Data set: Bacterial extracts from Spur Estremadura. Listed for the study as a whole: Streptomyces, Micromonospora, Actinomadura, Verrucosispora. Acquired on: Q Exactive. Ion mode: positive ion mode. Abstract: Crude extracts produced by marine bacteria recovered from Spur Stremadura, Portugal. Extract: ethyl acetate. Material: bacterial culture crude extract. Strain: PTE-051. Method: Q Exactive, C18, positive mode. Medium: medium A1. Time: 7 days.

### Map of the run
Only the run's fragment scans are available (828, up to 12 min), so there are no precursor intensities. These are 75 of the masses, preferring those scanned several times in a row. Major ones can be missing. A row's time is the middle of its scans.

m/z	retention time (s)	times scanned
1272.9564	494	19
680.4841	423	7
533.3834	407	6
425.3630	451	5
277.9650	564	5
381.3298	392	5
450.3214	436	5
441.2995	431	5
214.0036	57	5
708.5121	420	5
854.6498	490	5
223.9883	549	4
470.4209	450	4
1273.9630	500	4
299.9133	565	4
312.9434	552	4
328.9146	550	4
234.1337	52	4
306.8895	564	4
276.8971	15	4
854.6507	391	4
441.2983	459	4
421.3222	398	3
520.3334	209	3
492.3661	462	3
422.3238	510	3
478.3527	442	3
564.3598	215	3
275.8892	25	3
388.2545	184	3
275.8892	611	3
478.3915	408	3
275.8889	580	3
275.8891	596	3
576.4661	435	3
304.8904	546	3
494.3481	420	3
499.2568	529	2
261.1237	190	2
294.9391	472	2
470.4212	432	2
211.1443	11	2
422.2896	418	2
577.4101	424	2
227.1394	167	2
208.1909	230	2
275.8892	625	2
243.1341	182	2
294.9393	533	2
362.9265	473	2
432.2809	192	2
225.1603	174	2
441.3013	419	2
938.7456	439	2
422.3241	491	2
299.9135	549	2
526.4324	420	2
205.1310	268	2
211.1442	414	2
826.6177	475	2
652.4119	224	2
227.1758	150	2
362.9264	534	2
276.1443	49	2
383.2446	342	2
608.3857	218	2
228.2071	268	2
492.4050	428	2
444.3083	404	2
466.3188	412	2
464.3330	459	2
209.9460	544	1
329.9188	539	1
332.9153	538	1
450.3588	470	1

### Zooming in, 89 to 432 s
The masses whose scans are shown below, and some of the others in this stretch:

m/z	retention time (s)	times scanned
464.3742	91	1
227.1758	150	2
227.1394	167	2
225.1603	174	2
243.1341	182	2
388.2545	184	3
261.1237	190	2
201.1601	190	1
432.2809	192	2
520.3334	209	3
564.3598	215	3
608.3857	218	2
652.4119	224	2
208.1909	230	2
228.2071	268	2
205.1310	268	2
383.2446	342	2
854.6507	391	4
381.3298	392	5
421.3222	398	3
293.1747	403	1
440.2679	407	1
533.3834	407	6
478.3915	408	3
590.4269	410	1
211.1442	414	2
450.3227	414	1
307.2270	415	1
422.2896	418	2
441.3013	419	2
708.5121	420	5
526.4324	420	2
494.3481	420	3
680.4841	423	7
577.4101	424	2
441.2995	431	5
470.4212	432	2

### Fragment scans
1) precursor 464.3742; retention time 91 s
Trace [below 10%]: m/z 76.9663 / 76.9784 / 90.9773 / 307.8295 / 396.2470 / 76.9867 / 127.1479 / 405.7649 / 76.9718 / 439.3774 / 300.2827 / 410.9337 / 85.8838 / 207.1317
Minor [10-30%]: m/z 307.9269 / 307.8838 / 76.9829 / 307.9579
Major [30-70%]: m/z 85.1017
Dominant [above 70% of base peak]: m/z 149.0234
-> Composition C28H50NO4+; not identified further. (p = 0.92).
Fragment ions:
  m/z 85.1017 C6H13+
  m/z 127.1479 C9H19+
  m/z 149.0234 C8H5O3+
Possible structures for C28H46O4 [M+NH4]+ (probability):
  Didecyl phthalate, CCCCCCCCCCOC(=O)c1ccccc1C(=O)OCCCCCCCCCC: 0.23
  2-(15-methyl-6-propylhexadecan-7-yl)oxycarbonylbenzoic acid, CCCCCC(CCC)C(CCCCCCCC(C)C)OC(=O)c1ccccc1C(=O)O: 0.04
  other: 0.73

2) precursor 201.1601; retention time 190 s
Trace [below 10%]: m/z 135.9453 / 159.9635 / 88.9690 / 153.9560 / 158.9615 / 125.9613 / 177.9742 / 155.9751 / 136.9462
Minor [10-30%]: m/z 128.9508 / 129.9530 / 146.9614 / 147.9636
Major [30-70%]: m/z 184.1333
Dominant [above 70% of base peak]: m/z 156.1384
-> C10H21N2O2+; most likely C10H20N2O2 as [M+H]+. No structure assigned. (p = 0.94).
Fragment ions:
  m/z 156.1384 C9H18NO+ (CH3NO lost)
  m/z 184.1333 C10H18NO2+ (NH3 lost)
Possible structures for C10H20N2O2 [M+H]+ (probability):
  2-(2,2-dimethylpropanoylamino)-3-methylbutanamide, CC(C)C(NC(=O)C(C)(C)C)C(N)=O: 0.09
  3-methyl-2-(pentanoylamino)butanamide, CCCCC(=O)NC(C(N)=O)C(C)C: 0.04
  other: 0.87

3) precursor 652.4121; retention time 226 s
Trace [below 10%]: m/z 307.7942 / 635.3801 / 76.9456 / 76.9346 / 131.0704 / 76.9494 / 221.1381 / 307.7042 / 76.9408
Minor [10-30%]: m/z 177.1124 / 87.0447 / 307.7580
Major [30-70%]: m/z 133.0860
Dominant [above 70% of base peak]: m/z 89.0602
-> [M+NH4]+ of C28H58O15; best candidate, uncertain: HO-PEG14-OH, OCCOCCOCCOCCOCCOCCOCCOCCOCCOCCOCCOCCOCCOCCO. (p = 0.61).
Fragment ions:
  m/z 87.0447 C4H7O2+
  m/z 89.0602 C4H9O2+
  m/z 131.0704 C6H11O3+
  m/z 133.0860 C6H13O3+
  m/z 177.1124 C8H17O4+
  m/z 221.1381 C10H21O5+
Possible structures for C28H58O15 [M+NH4]+ (probability):
  HO-PEG14-OH, OCCOCCOCCOCCOCCOCCOCCOCCOCCOCCOCCOCCOCCOCCO: 0.61
  other: 0.39

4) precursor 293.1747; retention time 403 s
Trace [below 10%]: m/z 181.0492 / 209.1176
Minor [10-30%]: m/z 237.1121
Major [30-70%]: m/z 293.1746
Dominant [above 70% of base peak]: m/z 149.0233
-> C17H25O4+; most likely C17H24O4 as [M+H]+. No structure assigned. (p = 0.87).
Fragment ions:
  m/z 149.0233 C8H5O3+ (C9H20O lost)
  m/z 181.0492 C9H9O4+ (C8H16 lost)
  m/z 209.1176 C12H17O3+ (C5H8O lost)
  m/z 237.1121 C13H17O4+ (C4H8 lost)
  m/z 293.1746 C17H25O4+ (precursor)

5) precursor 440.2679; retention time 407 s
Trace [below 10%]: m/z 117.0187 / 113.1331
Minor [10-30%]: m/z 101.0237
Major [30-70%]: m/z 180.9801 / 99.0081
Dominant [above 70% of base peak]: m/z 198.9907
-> Likely Docusate, CCCCC(CC)COC(=O)CC(C(=O)OCC(CC)CCCC)S(=O)(=O)O or a close isomer (C20H38O7S, [M+NH4]+). (p = 0.90).
Fragment ions:
  m/z 99.0081 C4H3O3+
  m/z 101.0237 C4H5O3+
  m/z 113.1331 C8H17+
  m/z 117.0187 C4H5O4+
  m/z 180.9801 C4H5O6S+
  m/z 198.9907 C4H7O7S+
Possible structures for C20H38O7S [M+NH4]+ (probability):
  Docusate, CCCCC(CC)COC(=O)CC(C(=O)OCC(CC)CCCC)S(=O)(=O)O: 0.33
  1,4-di(octan-3-yloxy)-1,4-dioxobutane-2-sulfonic acid, CCCCCC(CC)OC(=O)CC(C(=O)OC(CC)CCCCC)S(=O)(=O)O: 0.04
  1,4-dioctoxy-1,4-dioxobutane-2-sulfonic acid, CCCCCCCCOC(=O)CC(C(=O)OCCCCCCCC)S(=O)(=O)O: 0.03
  other: 0.60

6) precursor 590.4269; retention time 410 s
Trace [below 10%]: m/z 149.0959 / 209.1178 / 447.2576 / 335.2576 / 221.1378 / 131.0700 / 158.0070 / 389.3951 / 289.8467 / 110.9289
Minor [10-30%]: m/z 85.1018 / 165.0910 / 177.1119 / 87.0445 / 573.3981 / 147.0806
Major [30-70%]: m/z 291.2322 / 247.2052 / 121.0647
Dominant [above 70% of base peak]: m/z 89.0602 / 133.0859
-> [M+NH4]+ of C31H56O9; a weak lead is CCCCCCCCCc1ccc(OCCOCCOCCOCCOCCOCCOCCOCCO)cc1 or something close to it. (p = 0.52).
Fragment ions:
  m/z 85.1018 C6H13+
  m/z 87.0445 C4H7O2+
  m/z 121.0647 C8H9O+
  m/z 131.0700 C6H11O3+
  m/z 147.0806 C10H11O+
  m/z 149.0959 C10H13O+
  m/z 165.0910 C10H13O2+
  m/z 209.1178 C12H17O3+
  m/z 247.2052 C17H27O+
  m/z 291.2322 C19H31O2+
  m/z 447.2576 C22H39O9+ (C9H21N lost)
  m/z 573.3981 C31H57O9+ (NH3 lost)
Possible structures for C31H56O9 [M+NH4]+ (probability):
  CCCCCCCCCc1ccc(OCCOCCOCCOCCOCCOCCOCCOCCO)cc1: 0.30
  CCCCCCC(C)(C)c1ccc(OCCOCCOCCOCCOCCOCCOCCOCCO)cc1: 0.20
  other: 0.50

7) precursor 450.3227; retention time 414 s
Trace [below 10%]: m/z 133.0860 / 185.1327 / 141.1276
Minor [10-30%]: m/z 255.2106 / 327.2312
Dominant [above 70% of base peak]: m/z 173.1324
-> Likely CC(C)c1ccc2c(c1)CCC1C(C)(C(=O)OCCOCCOCCO)CCCC21C (C26H40O5, [M+NH4]+). (p = 0.75). Class: Prenol lipids.
Fragment ions:
  m/z 141.1276 C9H17O+
  m/z 173.1324 C13H17+
  m/z 185.1327 C14H17+
  m/z 255.2106 C19H27+ from *C1(C)CCCC2(C)c3ccc(C(C)C)cc3CCC12
Possible structures for C26H40O5 [M+NH4]+ (probability):
  CC(C)c1ccc2c(c1)CCC1C(C)(C(=O)OCCOCCOCCO)CCCC21C: 0.75
  other: 0.25

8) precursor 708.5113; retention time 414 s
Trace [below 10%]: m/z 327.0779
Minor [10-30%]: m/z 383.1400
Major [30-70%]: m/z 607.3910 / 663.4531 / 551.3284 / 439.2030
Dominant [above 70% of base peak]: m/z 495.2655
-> Mass differences fit C2H7N to 663.4531. Tentative formulas, best first: C44H71NO4P+ 0.15.

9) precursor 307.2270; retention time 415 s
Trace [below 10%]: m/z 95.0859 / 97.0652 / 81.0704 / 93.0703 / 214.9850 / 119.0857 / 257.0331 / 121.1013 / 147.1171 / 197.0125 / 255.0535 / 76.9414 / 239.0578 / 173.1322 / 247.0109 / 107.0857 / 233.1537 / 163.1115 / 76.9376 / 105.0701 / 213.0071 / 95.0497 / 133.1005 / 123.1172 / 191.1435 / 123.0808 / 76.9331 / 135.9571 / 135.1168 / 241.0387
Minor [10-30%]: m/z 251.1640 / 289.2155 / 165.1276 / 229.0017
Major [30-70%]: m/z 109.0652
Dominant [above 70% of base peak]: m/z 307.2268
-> Composition C19H31O3+; not identified further. (p = 1.00).
Fragment ions:
  m/z 81.0704 C6H9+
  m/z 93.0703 C7H9+
  m/z 95.0497 C6H7O+
  m/z 95.0859 C7H11+
  m/z 97.0652 C6H9O+
  m/z 105.0701 C8H9+
  m/z 107.0857 C8H11+
  m/z 109.0652 C7H9O+ (C12H22O2 lost)
  m/z 119.0857 C9H11+ (C10H20O3 lost)
  m/z 121.1013 C9H13+ (C10H18O3 lost)
  m/z 123.0808 C8H11O+ (C11H20O2 lost)
  m/z 123.1172 C9H15+ (C10H16O3 lost)
  m/z 133.1005 C10H13+ (C9H18O3 lost)
  m/z 135.1168 C10H15+ (C9H16O3 lost)
  m/z 147.1171 C11H15+ (C8H16O3 lost)
  m/z 163.1115 C11H15O+ (C8H16O2 lost)
  m/z 165.1276 C11H17O+ (C8H14O2 lost)
  m/z 173.1322 C13H17+ (C6H14O3 lost)
  m/z 191.1435 C13H19O+ (C6H12O2 lost)
  m/z 233.1537 C15H21O2+ (C4H10O lost)
  m/z 251.1640 C15H23O3+ (C4H8 lost)
  m/z 289.2155 C19H29O2+ (H2O lost)
  m/z 307.2268 C19H31O3+ (precursor)

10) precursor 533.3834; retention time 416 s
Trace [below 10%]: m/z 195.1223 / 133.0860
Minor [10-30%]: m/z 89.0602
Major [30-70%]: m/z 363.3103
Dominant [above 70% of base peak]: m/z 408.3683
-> Low-mass fragments fit 133.0860 C6H13O3+, 89.0602 C4H9O2+.

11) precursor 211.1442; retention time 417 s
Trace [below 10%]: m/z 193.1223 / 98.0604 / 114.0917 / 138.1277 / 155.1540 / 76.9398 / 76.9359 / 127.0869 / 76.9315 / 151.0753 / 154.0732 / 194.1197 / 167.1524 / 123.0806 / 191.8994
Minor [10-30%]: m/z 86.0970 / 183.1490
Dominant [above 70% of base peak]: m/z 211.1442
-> [M+H]+ of C11H18N2O2; a weak lead is Cyclo(proline-leucine), CC(C)CC1NC(=O)C2CCCN2C1=O or something close to it. (p = 0.62).
Fragment ions:
  m/z 86.0970 C5H12N+ (C6H7NO2 lost)
  m/z 98.0604 C5H8NO+ (C6H11NO lost)
  m/z 114.0917 C6H12NO+ (C5H7NO lost)
  m/z 123.0806 C8H11O+ (C3H8N2O lost)
  m/z 127.0869 C6H11N2O+ (C5H8O lost)
  m/z 138.1277 C9H16N+ (C2H3NO2 lost)
  m/z 151.0753 C9H11O2+ (C2H8N2 lost)
  m/z 155.1540 C9H19N2+ (C2O2 lost)
  m/z 183.1490 C10H19N2O+ (CO lost)
  m/z 211.1442 C11H19N2O2+ (precursor)
Possible structures for C11H18N2O2 [M+H]+ (probability):
  Cyclo(proline-leucine), CC(C)CC1NC(=O)C2CCCN2C1=O: 0.22
  CCCCC1NC(=O)C2CCCN2C1=O: 0.06
  other: 0.72

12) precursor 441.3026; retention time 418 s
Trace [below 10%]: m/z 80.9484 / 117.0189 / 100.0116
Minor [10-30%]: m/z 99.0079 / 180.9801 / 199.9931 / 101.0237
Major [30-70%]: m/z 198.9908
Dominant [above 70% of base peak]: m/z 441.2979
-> Low-mass fragments fit 117.0189 C4H5O4+, 101.0237 C4H5O3+, 99.0079 C4H3O3+.

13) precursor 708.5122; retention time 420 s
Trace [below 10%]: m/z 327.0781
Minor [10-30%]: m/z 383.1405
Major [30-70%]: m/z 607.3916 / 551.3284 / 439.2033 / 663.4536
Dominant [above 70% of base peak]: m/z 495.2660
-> Mass differences fit C2H7N to 663.4536. Tentative formulas, best first: C44H71NO4P+ 0.11.

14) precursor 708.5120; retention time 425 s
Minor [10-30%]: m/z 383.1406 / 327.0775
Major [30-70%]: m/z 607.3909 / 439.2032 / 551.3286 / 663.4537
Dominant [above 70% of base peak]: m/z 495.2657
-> Mass differences fit C2H7N to 663.4537. Tentative formulas, best first: C44H71NO4P+ 0.12.

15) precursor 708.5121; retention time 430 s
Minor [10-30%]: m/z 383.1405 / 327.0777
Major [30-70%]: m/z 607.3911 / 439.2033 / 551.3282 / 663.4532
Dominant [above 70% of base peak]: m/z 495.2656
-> Mass differences fit C2H7N to 663.4532. Tentative formulas, best first: C44H71NO4P+ 0.09.

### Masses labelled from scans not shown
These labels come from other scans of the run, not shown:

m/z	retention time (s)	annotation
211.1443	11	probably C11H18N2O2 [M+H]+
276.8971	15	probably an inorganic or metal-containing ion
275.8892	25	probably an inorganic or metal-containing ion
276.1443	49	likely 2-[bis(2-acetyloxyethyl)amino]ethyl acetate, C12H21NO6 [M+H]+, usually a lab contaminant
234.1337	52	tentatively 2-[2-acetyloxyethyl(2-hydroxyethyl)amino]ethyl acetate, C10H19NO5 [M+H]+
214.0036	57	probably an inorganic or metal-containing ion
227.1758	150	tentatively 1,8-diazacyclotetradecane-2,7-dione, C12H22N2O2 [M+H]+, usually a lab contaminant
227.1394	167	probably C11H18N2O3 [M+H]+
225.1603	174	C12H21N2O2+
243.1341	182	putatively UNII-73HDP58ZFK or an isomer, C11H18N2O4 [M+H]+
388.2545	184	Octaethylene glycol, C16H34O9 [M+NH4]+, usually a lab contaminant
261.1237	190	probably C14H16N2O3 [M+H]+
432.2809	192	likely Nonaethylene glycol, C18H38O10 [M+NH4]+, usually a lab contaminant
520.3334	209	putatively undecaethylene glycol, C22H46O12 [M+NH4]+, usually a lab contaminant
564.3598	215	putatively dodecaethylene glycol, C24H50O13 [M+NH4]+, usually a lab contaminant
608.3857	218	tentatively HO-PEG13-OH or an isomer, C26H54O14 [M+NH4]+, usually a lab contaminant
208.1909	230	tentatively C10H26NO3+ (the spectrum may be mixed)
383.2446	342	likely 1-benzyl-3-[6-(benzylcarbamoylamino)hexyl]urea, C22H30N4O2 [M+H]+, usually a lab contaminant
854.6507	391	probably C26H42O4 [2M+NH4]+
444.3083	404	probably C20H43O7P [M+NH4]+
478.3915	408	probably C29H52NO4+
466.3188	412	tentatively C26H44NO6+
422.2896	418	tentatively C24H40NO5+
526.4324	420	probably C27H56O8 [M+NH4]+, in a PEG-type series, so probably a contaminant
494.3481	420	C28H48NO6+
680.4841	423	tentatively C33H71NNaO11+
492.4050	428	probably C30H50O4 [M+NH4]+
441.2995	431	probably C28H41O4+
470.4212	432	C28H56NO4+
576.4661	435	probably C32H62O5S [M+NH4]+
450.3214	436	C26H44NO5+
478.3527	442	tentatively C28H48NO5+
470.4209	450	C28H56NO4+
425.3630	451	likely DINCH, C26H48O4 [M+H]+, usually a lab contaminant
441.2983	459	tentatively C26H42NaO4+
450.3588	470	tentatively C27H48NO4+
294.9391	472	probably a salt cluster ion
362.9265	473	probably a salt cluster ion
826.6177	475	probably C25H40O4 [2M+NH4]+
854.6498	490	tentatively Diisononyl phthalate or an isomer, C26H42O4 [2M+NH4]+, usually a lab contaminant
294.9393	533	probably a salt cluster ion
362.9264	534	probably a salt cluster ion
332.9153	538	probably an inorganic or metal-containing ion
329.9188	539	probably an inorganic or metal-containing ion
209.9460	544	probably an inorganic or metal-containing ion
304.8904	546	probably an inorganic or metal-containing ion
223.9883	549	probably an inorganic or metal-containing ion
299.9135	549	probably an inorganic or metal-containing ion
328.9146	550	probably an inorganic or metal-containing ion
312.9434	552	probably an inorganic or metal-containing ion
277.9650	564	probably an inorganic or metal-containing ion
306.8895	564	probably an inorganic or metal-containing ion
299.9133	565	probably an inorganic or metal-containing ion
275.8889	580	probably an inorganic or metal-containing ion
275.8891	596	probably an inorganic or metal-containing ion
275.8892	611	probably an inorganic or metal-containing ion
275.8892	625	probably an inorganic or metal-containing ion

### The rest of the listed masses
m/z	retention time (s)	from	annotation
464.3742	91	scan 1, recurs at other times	C28H50NO4+ (perhaps background, or a peak's tail)
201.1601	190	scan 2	probably C10H20N2O2 [M+H]+
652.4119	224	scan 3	tentatively HO-PEG14-OH, C28H58O15 [M+NH4]+, usually a lab contaminant
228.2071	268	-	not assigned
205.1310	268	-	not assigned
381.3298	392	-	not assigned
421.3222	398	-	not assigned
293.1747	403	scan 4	probably C17H24O4 [M+H]+
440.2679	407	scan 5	likely Docusate or an isomer, C20H38O7S [M+NH4]+, usually a lab contaminant
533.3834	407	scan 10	not assigned
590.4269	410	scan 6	tentatively CCCCCCCCCc1ccc(OCCOCCOCCOCCOCCOCCOCCOCCO)cc1 or an isomer, C31H56O9 [M+NH4]+, usually a lab contaminant
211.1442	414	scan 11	tentatively Cyclo(proline-leucine) or an isomer, C11H18N2O2 [M+H]+
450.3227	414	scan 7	likely CC(C)c1ccc2c(c1)CCC1C(C)(C(=O)OCCOCCOCCO)CCCC21C, C26H40O5 [M+NH4]+, usually a lab contaminant
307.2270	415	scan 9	C19H31O3+
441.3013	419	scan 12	not assigned
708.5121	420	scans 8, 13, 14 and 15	not assigned
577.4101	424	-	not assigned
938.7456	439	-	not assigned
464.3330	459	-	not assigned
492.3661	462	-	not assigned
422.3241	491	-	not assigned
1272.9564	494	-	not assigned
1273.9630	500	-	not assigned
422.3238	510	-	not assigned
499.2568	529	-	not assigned